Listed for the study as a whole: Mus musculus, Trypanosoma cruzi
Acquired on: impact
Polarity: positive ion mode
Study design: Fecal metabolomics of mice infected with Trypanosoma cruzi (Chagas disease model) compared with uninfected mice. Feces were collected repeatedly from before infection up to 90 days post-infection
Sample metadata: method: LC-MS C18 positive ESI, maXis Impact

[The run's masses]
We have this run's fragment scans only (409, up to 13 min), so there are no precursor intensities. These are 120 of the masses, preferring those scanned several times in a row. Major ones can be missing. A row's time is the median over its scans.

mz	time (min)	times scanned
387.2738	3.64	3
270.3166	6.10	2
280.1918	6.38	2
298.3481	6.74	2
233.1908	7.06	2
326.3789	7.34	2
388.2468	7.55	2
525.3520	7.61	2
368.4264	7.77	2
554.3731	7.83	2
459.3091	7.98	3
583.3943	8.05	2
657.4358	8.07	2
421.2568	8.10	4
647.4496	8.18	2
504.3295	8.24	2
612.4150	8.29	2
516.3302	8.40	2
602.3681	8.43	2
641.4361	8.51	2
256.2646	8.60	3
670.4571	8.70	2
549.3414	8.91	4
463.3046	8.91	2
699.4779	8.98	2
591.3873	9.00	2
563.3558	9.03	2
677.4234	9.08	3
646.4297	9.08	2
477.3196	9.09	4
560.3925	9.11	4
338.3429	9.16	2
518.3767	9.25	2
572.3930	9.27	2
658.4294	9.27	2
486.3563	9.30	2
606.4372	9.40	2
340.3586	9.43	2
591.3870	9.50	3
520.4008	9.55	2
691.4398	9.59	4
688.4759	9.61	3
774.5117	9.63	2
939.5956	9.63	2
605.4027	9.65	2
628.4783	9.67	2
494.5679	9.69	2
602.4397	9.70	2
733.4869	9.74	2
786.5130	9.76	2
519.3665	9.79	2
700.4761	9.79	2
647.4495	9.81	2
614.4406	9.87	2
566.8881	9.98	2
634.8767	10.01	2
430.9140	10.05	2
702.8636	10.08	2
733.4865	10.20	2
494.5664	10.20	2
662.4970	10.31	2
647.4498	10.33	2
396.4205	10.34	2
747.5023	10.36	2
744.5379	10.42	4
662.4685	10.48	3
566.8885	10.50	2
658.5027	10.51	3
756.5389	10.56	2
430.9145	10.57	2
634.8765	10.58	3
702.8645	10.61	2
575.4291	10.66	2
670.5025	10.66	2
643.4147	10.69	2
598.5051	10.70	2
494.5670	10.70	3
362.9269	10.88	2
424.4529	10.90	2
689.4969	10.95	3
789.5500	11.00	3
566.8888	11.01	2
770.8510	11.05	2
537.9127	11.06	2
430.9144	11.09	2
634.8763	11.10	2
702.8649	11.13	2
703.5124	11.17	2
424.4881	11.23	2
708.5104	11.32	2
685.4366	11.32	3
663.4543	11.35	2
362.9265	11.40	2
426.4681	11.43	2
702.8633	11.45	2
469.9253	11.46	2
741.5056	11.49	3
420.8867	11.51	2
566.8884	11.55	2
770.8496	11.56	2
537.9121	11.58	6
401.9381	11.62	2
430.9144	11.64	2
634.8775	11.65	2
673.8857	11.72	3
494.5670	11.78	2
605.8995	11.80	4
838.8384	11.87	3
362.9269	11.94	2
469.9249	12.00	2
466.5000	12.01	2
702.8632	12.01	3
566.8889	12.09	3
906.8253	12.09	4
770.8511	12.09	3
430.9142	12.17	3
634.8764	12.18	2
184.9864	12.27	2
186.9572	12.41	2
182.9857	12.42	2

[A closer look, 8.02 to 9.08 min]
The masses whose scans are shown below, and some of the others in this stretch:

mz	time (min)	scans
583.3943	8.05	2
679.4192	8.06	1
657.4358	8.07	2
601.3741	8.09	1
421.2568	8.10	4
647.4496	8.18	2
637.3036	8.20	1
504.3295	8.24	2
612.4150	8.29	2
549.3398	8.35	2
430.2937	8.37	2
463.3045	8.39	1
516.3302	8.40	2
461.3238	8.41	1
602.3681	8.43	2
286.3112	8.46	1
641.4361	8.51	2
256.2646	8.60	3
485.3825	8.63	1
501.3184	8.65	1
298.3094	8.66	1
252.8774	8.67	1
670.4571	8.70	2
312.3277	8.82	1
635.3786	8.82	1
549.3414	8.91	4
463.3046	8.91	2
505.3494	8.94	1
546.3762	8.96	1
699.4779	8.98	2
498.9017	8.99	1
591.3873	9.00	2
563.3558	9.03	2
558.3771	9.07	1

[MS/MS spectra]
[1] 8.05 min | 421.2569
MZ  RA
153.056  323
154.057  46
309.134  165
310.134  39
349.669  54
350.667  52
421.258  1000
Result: Ion C22H38NaO6+, likely [M+Na]+ of C22H38O6; structure open. This scan alone may not settle the call.
Annotated peaks: 421.258 = precursor; 309.134 = C14H22NaO6+; 153.056 = C8H9O3+

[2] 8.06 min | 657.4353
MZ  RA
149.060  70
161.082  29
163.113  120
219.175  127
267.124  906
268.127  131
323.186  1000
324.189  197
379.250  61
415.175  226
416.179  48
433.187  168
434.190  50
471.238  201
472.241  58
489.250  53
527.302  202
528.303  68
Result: [M+H]+ of C39H60O8; best candidate, uncertain: CC(C)(C)c1cc(CCC(=O)OCC(CO)(CO)COC(=O)CCc2cc(C(C)(C)C)c(O)c(C(C)(C)C)c2)cc(C(C)(C)C)c1O.
Candidates for C39H60O8 [M+H]+, with the chance of each: CC(C)(C)c1cc(CCC(=O)OCC(CO)(CO)COC(=O)CCc2cc(C(C)(C)C)c(O)c(C(C)(C)C)c2)cc(C(C)(C)C)c1O (0.65); CC(C)(C)c1cc(CCC(=O)OCC(C)(COC(=O)CCc2cc(C(C)(C)C)c(O)c(C(C)(C)C)c2)C(O)O)cc(C(C)(C)C)c1O (0.07); something else (0.28)
Annotated peaks: 527.302 = C31H43O7+; 489.250 = C27H37O8+; 471.238 = C27H35O7+; 433.187 = C23H29O8+; 415.175 = C23H27O7+; 379.250 = C22H35O5+; 323.186 = C18H27O5+; 267.124 = C14H19O5+; 219.175 = C15H23O+; 163.113 = C11H15O+; 149.060 = C9H9O2+

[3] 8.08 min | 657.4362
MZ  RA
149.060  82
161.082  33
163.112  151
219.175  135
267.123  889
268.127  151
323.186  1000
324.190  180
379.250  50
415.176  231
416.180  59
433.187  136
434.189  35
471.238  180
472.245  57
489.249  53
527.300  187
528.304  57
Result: [M+H]+ of C39H60O8; best candidate, uncertain: CC(C)(C)c1cc(CCC(=O)OCC(CO)(CO)COC(=O)CCc2cc(C(C)(C)C)c(O)c(C(C)(C)C)c2)cc(C(C)(C)C)c1O.
Candidates for C39H60O8 [M+H]+, with the chance of each: CC(C)(C)c1cc(CCC(=O)OCC(CO)(CO)COC(=O)CCc2cc(C(C)(C)C)c(O)c(C(C)(C)C)c2)cc(C(C)(C)C)c1O (0.65); CC(C)(C)c1cc(CCC(=O)OCC(C)(COC(=O)CCc2cc(C(C)(C)C)c(O)c(C(C)(C)C)c2)C(O)O)cc(C(C)(C)C)c1O (0.07); something else (0.28)
Annotated peaks: 527.300 = C31H43O7+; 489.249 = C27H37O8+; 471.238 = C27H35O7+; 433.187 = C23H29O8+; 415.176 = C23H27O7+; 379.250 = C22H35O5+; 323.186 = C18H27O5+; 267.123 = C14H19O5+; 219.175 = C15H23O+; 163.112 = C11H15O+; 149.060 = C9H9O2+

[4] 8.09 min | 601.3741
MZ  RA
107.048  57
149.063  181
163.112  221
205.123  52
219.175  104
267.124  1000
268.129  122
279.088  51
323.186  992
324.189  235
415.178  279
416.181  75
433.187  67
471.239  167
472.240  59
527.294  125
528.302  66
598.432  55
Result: Ion C35H53O8+, likely [M+H]+ of C35H52O8; structure open.
Candidates for C35H52O8 [M+H]+, with the chance of each: CC(C)(C)c1cc(CCC(=O)OCC(CO)(CO)COC(=O)CCc2cc(C(C)(C)C)c(O)c(C(C)(C)C)c2)ccc1O (in silico) (0.12); something else (0.88)
Annotated peaks: 471.239 = C27H35O7+; 433.187 = C23H29O8+; 415.178 = C23H27O7+; 323.186 = C18H27O5+; 279.088 = C14H15O6+; 267.124 = C14H19O5+; 219.175 = C15H23O+; 205.123 = C13H17O2+; 163.112 = C11H15O+; 107.048 = C7H7O+

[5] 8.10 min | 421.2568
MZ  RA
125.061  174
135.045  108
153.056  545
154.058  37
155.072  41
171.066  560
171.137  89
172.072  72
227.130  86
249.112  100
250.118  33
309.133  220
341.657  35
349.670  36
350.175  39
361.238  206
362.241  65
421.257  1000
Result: Ion C22H38NaO6+, likely [M+Na]+ of C22H38O6; structure open.
Annotated peaks: 421.257 = precursor; 361.238 = C20H34NaO4+ loss of C2H4O2; 309.133 = C14H22NaO6+; 249.112 = C12H18NaO4+; 227.130 = C12H19O4+; 171.066 = C8H11O4+; 155.072 = C8H11O3+; 153.056 = C8H9O3+; 135.045 = C8H7O2+; 125.061 = C7H9O2+

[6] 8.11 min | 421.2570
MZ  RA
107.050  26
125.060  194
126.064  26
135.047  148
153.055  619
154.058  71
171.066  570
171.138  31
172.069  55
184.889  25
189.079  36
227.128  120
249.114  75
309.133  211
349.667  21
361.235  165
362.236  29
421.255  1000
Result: Ion C22H38NaO6+, likely [M+Na]+ of C22H38O6; structure open.
Annotated peaks: 421.255 = precursor; 361.235 = C20H34NaO4+ loss of C2H4O2; 309.133 = C14H22NaO6+; 249.114 = C12H18NaO4+; 171.138 = C10H19O2+; 171.066 = C8H11O4+; 153.055 = C8H9O3+; 125.060 = C7H9O2+; 107.050 = C7H7O+

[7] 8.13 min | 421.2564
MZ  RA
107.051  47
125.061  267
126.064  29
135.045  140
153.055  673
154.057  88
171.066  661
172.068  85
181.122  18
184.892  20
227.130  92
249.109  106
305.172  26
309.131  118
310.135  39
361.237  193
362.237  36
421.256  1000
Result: Ion C22H38NaO6+, likely [M+Na]+ of C22H38O6; structure open.
Annotated peaks: 421.256 = precursor; 361.237 = C20H34NaO4+ loss of C2H4O2; 309.131 = C14H22NaO6+; 249.109 = C12H18NaO4+; 227.130 = C12H19O4+; 171.066 = C8H11O4+; 153.055 = C8H9O3+; 135.045 = C8H7O2+; 125.061 = C7H9O2+; 107.051 = C7H7O+

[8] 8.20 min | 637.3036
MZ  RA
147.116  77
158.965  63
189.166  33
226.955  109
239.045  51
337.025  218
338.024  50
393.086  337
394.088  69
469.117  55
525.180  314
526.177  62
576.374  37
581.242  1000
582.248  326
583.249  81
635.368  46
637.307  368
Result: Best ion formula, uncertain: C33H51O8P2+.
Candidates for C33H50O8P2 [M+H]+, with the chance of each: CC(C)(C)c1ccc(OP2(=O)OCC3(CO2)COP(=O)(Oc2ccc(C(C)(C)C)cc2C(C)(C)C)OC3)c(C(C)(C)C)c1 (0.47); something else (0.53)
Annotated peaks: 637.307 = precursor; 581.242 = C29H43O8P2+ loss of C4H8; 525.180 = C25H35O8P2+; 469.117 = C21H27O8P2+; 393.086 = C15H23O8P2+; 239.045 = C4H17O7P2+; 147.116 = C11H15+

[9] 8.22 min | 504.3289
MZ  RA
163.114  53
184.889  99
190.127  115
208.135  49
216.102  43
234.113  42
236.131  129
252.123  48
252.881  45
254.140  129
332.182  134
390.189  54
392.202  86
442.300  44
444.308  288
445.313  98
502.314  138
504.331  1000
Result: Formula candidates: C24H46N3O8+ 0.09. Neutral losses: C2H4O2 to 444.308.

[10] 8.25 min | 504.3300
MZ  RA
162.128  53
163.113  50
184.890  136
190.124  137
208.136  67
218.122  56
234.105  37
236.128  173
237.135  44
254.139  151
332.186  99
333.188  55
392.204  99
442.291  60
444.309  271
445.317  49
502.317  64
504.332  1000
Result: Best ion formula, uncertain: C27H47NNaO6+.
Annotated peaks: 504.332 = precursor; 444.309 = C25H43NNaO4+ loss of C2H4O2; 392.204 = C19H31NNaO6+; 332.186 = C17H27NNaO4+; 237.135 = C10H21O6+; 208.136 = C12H18NO2+; 190.124 = C12H16NO+; 163.113 = C11H15O+; 162.128 = C11H16N+

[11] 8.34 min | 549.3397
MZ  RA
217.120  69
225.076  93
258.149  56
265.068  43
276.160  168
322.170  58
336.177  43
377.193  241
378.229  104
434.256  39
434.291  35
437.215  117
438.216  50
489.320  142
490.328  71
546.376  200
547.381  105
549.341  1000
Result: Best ion formula, uncertain: C29H50NaO8+.
Annotated peaks: 549.341 = precursor; 489.320 = C27H46NaO6+ loss of C2H4O2; 437.215 = C21H34NaO8+; 377.193 = C19H30NaO6+; 217.120 = C12H18NaO2+

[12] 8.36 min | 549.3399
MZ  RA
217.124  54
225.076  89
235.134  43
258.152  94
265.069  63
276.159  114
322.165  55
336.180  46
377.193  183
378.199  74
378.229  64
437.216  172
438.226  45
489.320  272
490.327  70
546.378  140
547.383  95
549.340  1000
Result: Best ion formula, uncertain: C29H50NaO8+.
Annotated peaks: 549.340 = precursor; 489.320 = C27H46NaO6+ loss of C2H4O2; 437.216 = C21H34NaO8+; 377.193 = C19H30NaO6+; 217.124 = C14H17O2+

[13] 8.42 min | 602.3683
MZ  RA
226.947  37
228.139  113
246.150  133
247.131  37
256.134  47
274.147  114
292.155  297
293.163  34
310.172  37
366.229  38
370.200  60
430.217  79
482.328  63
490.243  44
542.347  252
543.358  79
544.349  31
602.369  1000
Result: Best ion formula, uncertain: C32H53NNaO8+.
Annotated peaks: 602.369 = precursor; 542.347 = C30H49NNaO6+ loss of C2H4O2; 490.243 = C24H37NNaO8+; 370.200 = C20H29NNaO4+; 293.163 = C13H25O7+; 274.147 = C16H20NO3+; 247.131 = C13H20NaO3+

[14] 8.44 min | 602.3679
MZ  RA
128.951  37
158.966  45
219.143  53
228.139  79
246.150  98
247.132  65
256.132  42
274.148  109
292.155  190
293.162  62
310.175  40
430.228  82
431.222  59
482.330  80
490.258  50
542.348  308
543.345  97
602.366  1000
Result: Best ion formula, uncertain: C32H53NNaO8+.
Annotated peaks: 602.366 = precursor; 542.348 = C30H49NNaO6+ loss of C2H4O2; 293.162 = C13H25O7+; 274.148 = C16H20NO3+; 256.132 = C14H19NNaO2+

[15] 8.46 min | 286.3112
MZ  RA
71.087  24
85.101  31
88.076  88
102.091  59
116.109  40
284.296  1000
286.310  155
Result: Ion formula C18H40NO+; adduct and structure open.

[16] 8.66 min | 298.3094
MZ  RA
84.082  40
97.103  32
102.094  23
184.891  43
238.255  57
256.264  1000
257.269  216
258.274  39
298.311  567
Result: Ion C19H40NO+, likely [M+H]+ of C19H39NO; structure open.
Annotated peaks: 298.311 = precursor; 256.264 = C16H34NO+ loss of C3H6; 238.255 = C16H32N+ loss of C3H8O

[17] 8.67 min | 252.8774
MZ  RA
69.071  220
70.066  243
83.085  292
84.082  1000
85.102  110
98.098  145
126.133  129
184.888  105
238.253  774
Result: No confident match or formula.

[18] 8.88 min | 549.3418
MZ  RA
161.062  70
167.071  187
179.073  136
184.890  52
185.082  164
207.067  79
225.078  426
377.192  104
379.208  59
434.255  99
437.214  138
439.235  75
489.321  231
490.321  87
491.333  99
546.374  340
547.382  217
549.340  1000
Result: Ion C29H50NaO8+, likely [M+Na]+ of C29H50O8; structure open. This scan alone may not settle the call.
Annotated peaks: 549.340 = precursor; 491.333 = C27H48NaO6+ loss of C2H2O2; 489.321 = C27H46NaO6+ loss of C2H4O2; 437.214 = C21H34NaO8+; 379.208 = C19H32NaO6+; 377.192 = C19H30NaO6+; 225.078 = C11H13O5+; 207.067 = C11H11O4+; 185.082 = C9H13O4+; 179.073 = C10H11O3+; 167.071 = C9H11O3+; 161.062 = C10H9O2+

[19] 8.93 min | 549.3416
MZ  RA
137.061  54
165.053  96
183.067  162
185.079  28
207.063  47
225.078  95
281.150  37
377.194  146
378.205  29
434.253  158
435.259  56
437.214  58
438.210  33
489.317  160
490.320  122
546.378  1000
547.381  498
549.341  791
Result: Ion formula C29H50NaO8+; adduct and structure open. This scan alone may not settle the call. Some main peaks are unassigned, so the spectrum may be mixed.

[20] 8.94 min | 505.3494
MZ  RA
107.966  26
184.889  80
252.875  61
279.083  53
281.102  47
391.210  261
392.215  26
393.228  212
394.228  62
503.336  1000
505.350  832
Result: Formula candidates: C25H49N2O8+ 0.11.

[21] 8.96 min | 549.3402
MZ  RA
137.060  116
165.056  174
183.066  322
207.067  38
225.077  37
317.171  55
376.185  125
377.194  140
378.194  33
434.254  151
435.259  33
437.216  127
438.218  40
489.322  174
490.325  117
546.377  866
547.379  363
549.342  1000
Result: Best ion formula, uncertain: C29H50NaO8+. This scan alone may not settle the call.

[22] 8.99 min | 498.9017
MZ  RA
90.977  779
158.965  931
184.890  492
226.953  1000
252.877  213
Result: Likely salt cluster ion.

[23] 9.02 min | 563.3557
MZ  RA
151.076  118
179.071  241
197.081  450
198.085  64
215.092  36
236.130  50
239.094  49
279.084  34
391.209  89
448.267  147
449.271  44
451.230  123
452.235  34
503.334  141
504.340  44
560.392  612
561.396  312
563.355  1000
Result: Ion C30H52NaO8+, likely [M+Na]+ of C30H52O8; structure open.
Annotated peaks: 563.355 = precursor; 503.334 = C28H48NaO6+ loss of C2H4O2; 451.230 = C22H36NaO8+; 391.209 = C20H32NaO6+; 239.094 = C12H15O5+; 179.071 = C10H11O3+; 151.076 = C9H11O2+

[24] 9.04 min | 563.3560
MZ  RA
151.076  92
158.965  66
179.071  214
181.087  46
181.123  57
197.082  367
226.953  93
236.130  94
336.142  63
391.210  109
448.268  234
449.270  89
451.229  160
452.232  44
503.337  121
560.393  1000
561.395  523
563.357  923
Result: Ion C30H52NaO8+, likely [M+Na]+ of C30H52O8; structure open.

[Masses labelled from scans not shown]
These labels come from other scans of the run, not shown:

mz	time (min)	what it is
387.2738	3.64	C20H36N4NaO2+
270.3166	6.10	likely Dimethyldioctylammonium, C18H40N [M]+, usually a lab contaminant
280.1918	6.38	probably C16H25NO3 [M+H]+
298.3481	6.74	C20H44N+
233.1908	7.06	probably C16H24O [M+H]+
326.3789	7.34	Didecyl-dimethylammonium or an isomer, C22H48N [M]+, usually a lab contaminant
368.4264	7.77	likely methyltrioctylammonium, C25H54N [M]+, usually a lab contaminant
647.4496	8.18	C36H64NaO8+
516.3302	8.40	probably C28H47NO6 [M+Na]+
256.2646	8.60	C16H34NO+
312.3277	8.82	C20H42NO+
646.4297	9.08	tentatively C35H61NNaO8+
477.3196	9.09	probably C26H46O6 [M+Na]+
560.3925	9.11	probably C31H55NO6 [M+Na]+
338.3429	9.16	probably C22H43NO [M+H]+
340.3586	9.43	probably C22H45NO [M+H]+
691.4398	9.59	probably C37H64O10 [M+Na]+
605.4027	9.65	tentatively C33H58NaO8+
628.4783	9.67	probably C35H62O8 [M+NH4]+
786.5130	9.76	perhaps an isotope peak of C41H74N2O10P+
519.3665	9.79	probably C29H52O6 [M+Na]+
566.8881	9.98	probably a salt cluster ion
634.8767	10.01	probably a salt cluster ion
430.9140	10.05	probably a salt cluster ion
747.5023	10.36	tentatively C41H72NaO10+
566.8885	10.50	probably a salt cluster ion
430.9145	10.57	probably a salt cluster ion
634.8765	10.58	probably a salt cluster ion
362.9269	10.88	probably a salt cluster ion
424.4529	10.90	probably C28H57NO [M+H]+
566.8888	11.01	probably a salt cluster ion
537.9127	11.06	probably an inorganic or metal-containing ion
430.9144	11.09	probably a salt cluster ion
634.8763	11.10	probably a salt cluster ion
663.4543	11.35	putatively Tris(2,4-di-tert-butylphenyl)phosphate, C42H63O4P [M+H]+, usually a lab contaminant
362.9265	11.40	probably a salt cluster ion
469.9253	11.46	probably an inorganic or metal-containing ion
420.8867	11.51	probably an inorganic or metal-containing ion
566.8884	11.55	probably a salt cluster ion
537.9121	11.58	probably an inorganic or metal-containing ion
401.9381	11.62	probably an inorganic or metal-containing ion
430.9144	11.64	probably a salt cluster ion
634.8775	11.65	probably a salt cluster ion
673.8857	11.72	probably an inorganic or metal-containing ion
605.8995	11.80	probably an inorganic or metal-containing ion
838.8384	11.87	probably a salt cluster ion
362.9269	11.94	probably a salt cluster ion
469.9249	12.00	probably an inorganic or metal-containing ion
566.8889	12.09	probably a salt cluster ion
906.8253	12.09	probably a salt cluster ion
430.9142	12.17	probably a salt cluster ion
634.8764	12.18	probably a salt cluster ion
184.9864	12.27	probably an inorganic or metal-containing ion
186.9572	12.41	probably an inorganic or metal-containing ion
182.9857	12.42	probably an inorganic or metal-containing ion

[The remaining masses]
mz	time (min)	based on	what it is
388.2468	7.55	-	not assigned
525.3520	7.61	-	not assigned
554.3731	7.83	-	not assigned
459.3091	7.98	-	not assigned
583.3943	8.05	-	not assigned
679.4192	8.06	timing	probably [M+Na]+ of the molecule that gives 657.4358 (C39H60O8), usually a lab contaminant
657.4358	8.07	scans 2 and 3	tentatively CC(C)(C)c1cc(CCC(=O)OCC(CO)(CO)COC(=O)CCc2cc(C(C)(C)C)c(O)c(C(C)(C)C)c2)cc(C(C)(C)C)c1O, C39H60O8 [M+H]+, usually a lab contaminant
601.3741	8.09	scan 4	probably C35H52O8 [M+H]+
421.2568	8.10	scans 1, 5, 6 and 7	probably C22H38O6 [M+Na]+
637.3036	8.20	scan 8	tentatively C33H51O8P2+
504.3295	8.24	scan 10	tentatively C27H47NNaO6+
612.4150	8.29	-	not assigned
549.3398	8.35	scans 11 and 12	tentatively C29H50NaO8+
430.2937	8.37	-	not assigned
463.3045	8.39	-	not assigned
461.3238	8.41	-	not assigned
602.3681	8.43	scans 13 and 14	tentatively C32H53NNaO8+
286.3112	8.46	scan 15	probably C18H40NO+
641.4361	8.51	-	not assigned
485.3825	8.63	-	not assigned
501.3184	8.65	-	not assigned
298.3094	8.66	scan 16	probably C19H39NO [M+H]+
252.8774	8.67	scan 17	not assigned
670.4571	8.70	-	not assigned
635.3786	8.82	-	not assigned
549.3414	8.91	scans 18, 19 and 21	probably C29H50O8 [M+Na]+
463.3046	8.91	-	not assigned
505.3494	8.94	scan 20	not assigned
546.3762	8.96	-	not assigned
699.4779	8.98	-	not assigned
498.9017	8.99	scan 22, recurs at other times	probably a salt cluster ion (perhaps background, or a peak's tail)
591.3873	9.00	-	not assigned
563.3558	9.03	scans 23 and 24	probably C30H52O8 [M+Na]+
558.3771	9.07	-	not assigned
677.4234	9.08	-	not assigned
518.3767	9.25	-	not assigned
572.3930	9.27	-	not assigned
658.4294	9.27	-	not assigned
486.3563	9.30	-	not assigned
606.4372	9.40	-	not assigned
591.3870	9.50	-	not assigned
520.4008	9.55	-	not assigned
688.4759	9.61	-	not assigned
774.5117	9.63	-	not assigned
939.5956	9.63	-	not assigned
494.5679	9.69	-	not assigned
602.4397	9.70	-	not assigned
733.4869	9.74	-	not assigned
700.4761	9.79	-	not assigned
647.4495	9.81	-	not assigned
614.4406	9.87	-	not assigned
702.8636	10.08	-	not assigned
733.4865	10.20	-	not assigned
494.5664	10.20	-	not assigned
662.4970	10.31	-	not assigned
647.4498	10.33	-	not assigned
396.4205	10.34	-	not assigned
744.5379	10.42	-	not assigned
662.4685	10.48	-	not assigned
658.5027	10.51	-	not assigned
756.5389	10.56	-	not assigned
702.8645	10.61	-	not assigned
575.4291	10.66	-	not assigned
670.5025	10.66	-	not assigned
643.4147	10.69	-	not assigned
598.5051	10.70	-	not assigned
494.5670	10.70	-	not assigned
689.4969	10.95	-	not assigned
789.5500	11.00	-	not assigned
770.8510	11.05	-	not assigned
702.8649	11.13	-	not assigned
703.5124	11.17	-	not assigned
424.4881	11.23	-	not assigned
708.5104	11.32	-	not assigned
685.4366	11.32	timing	probably [M+Na]+ of the molecule that gives 663.4543 (putatively Tris(2,4-di-tert-butylphenyl)phosphate), usually a lab contaminant
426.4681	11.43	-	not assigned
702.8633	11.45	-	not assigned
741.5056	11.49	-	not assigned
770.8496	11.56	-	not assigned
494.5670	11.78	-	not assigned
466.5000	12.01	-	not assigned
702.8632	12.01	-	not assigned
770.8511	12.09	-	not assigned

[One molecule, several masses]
- At 8.07 min, 2 masses probably come from one molecule, tentatively CC(C)(C)c1cc(CCC(=O)OCC(CO)(CO)COC(=O)CCc2cc(C(C)(C)C)c(O)c(C(C)(C)C)c2)cc(C(C)(C)C)c1O (C39H60O8), usually a lab contaminant: 657.4358 [M+H]+ and 679.4192 [M+Na]+.
- At 11.35 min, 2 masses probably come from one molecule, putatively Tris(2,4-di-tert-butylphenyl)phosphate (C42H63O4P), usually a lab contaminant: 663.4543 [M+H]+ and 685.4366 [M+Na]+.